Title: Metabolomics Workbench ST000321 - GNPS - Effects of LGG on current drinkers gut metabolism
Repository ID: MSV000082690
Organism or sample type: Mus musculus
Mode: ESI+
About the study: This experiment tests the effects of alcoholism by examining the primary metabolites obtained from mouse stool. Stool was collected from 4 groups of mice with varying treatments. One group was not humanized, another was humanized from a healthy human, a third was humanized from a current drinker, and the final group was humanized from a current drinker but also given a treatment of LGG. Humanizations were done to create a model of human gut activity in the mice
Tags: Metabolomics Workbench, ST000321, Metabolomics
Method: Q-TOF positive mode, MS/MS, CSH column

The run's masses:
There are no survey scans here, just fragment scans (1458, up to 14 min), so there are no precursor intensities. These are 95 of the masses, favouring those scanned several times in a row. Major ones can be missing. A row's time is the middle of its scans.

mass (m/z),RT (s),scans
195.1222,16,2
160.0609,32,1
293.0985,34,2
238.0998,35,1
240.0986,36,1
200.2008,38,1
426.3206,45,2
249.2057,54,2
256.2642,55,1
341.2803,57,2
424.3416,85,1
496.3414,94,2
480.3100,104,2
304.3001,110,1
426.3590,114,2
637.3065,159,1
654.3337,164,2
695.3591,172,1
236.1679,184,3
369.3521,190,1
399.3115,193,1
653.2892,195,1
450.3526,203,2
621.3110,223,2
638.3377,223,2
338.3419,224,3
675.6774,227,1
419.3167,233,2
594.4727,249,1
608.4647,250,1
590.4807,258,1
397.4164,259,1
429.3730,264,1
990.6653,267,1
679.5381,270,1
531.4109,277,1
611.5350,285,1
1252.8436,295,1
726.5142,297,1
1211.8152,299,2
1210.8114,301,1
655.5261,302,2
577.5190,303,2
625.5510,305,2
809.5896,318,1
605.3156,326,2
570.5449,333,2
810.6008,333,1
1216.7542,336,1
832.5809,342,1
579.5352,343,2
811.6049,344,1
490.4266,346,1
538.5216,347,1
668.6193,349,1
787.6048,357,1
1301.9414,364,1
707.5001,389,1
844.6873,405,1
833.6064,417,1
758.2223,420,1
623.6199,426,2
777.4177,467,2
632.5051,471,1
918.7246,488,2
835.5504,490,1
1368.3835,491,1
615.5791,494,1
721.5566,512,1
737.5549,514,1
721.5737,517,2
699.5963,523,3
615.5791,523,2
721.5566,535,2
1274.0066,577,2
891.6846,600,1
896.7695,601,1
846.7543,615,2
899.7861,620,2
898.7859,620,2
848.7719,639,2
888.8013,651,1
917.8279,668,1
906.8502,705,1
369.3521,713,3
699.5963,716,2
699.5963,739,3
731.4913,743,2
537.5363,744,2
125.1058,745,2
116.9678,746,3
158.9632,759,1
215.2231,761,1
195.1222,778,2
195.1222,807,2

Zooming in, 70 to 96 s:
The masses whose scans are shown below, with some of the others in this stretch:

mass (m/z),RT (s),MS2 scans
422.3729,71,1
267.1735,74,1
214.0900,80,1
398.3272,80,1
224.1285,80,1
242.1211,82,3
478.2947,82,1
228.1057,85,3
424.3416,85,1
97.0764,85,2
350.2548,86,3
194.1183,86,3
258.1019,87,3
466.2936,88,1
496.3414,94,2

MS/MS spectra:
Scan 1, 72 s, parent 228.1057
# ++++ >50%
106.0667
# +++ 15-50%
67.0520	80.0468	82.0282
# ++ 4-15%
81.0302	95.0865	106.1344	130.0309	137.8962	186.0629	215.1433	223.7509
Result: Tentative composition C11H18NO2S+. This scan alone may not settle the call. Much of the strong signal is not assigned to this ion.

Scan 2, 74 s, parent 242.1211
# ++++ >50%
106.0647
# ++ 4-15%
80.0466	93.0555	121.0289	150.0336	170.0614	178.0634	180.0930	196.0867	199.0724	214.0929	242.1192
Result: C12H20NO2S+; most likely C12H19NO2S as [M+H]+. No structure assigned. This scan alone may not settle the call. (p = 0.90).
Peak assignments: m/z 106.0647 C7H8N+; m/z 121.0289 C7H5O2+; m/z 242.1192 precursor

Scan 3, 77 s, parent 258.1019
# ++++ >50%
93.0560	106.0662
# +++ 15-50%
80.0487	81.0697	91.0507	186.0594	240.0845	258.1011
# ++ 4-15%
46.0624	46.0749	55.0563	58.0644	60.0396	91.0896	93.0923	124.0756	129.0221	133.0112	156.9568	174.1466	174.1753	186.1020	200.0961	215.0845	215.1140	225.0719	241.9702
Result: Small ions: 81.0697 C6H9+, 80.0487 C5H6N+, 58.0644 C3H8N+. No formula scored well. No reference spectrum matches.

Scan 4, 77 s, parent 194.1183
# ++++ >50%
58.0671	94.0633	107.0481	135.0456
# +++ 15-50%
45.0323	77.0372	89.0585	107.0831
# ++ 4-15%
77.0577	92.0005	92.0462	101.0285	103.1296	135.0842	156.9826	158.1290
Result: Ion formula C11H16NO2+; adduct and structure open. Much of the strong signal is not assigned to this ion.

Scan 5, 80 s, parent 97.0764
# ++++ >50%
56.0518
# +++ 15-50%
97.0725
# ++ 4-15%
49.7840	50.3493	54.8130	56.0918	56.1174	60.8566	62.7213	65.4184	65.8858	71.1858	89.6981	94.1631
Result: Ion formula C5H9N2+; adduct and structure open. This scan alone may not settle the call. Much of the strong signal is not assigned to this ion.

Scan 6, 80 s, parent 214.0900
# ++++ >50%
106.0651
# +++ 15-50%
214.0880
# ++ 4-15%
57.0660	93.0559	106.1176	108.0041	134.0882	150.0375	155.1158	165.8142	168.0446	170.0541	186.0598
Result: C10H16NO2S+; most likely C10H15NO2S as [M+H]+. No structure assigned. This scan alone may not settle the call. (p = 0.86).
Peak assignments: m/z 106.0651 C7H8N+; m/z 150.0375 C8H8NS+; m/z 214.0880 precursor

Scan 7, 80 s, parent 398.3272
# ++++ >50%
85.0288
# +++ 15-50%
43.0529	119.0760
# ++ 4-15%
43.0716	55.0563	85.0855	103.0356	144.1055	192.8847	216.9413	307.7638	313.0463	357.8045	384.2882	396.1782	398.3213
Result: Ion formula C23H44NO4+; adduct and structure open. (p = 0.92).
Peak assignments: m/z 85.0288 C4H5O2+; m/z 398.3213 precursor

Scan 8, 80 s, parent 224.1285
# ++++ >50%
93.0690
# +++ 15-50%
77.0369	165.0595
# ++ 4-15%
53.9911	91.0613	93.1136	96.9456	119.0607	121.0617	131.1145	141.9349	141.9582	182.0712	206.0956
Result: Tentative composition C12H18NO3+. (p = 0.88).
Peak assignments: m/z 93.0690 C7H9+

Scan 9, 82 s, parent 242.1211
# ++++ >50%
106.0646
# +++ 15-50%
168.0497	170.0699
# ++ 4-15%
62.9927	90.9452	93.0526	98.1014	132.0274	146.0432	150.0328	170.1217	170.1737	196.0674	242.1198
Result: C12H20NO2S+; most likely C12H19NO2S as [M+H]+. No structure assigned. This scan alone may not settle the call. (p = 0.90).
Peak assignments: m/z 106.0646 C7H8N+; m/z 242.1198 precursor

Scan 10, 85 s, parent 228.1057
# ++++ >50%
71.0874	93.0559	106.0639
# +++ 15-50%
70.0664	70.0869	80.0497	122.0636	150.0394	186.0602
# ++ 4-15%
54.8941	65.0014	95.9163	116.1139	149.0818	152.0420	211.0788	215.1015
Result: Tentative composition C11H18NO2S+. The call may need more than this one scan.

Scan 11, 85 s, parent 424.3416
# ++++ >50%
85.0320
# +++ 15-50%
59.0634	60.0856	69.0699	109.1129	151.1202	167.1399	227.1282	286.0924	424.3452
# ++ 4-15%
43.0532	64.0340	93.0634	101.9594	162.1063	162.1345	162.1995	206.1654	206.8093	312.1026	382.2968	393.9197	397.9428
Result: Tentative composition C25H46NO4+. This scan alone may not settle the call. Much of the strong signal is not assigned to this ion.

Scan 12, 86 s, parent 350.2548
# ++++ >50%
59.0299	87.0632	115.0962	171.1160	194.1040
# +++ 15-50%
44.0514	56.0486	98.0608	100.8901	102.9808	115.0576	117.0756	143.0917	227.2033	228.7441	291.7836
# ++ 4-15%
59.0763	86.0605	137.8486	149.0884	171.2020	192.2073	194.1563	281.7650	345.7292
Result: Small ions: 171.1160 C13H15+, 86.0605 C4H8NO+. No formula scored well. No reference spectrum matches.

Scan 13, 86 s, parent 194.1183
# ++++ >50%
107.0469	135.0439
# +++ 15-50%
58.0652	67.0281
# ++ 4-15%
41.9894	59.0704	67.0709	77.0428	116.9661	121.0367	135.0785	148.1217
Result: Ion formula C11H16NO2+; adduct and structure open. This scan alone may not settle the call. Much of the strong signal is not assigned to this ion.

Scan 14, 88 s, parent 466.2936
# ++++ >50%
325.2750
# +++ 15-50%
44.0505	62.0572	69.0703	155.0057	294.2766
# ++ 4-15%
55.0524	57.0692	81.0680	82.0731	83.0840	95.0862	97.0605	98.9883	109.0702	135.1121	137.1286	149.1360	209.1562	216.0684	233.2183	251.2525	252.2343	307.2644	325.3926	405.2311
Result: Level 3: LPE 17:1 | C22H44NO7P | [M+H]+.
Peak assignments: m/z 57.0692 C4H9+; m/z 69.0703 C5H9+; m/z 95.0862 C7H11+

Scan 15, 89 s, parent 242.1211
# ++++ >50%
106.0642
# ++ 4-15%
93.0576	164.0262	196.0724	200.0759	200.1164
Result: C12H20NO2S+; most likely C12H19NO2S as [M+H]+. No structure assigned. This scan alone may not settle the call. (p = 0.90).
Peak assignments: m/z 93.0576 C6H7N+•; m/z 106.0642 C7H8N+

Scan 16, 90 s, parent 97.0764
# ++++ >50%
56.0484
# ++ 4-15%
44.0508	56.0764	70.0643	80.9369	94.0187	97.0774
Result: Tentative composition C5H9N2+. This scan alone may not settle the call. (p = 0.90).
Peak assignments: m/z 56.0484 C3H6N+ (C2H3N lost); m/z 70.0643 C4H8N+ (HCN lost)

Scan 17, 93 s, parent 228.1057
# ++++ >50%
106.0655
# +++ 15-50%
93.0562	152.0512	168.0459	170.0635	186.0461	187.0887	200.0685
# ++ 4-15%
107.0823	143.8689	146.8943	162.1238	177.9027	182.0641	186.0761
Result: Tentative composition C11H18NO2S+.

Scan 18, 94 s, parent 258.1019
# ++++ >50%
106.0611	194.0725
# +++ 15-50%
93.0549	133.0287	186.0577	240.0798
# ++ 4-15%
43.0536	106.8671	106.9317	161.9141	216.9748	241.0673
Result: Small ions: 93.0549 C3H9O3+, 43.0536 C3H7+. No formula scored well. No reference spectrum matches.

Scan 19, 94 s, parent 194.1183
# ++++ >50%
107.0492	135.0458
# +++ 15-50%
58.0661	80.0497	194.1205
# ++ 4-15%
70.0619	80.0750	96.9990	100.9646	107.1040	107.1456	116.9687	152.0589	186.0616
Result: C11H16NO2+; most likely C11H15NO2 as [M+H]+. No structure assigned. (p = 0.90).
Peak assignments: m/z 80.0497 C5H6N+; m/z 107.0492 C7H7O+ (C4H9NO lost)

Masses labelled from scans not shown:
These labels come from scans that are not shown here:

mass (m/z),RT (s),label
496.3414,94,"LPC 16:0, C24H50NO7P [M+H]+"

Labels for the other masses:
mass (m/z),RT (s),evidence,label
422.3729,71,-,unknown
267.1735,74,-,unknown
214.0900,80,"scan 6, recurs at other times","probably C10H15NO2S [M+H]+ (perhaps background, or a peak's tail)"
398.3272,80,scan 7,C23H44NO4+
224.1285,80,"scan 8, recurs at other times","tentatively C12H18NO3+ (perhaps background, or a peak's tail)"
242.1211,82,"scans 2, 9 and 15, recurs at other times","probably C12H19NO2S [M+H]+ (perhaps background, or a peak's tail)"
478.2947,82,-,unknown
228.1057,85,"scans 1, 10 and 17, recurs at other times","tentatively C11H18NO2S+ (the spectrum may be mixed) (perhaps background, or a peak's tail)"
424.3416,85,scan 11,tentatively C25H46NO4+ (the spectrum may be mixed)
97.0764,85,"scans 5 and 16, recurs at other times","probably C5H9N2+ (the spectrum may be mixed) (perhaps background, or a peak's tail)"
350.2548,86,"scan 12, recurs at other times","unknown (perhaps background, or a peak's tail)"
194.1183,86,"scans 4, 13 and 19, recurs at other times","probably C11H15NO2 [M+H]+ (perhaps background, or a peak's tail)"
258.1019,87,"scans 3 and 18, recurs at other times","unknown (perhaps background, or a peak's tail)"
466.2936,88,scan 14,"LPE 17:1, C22H44NO7P [M+H]+"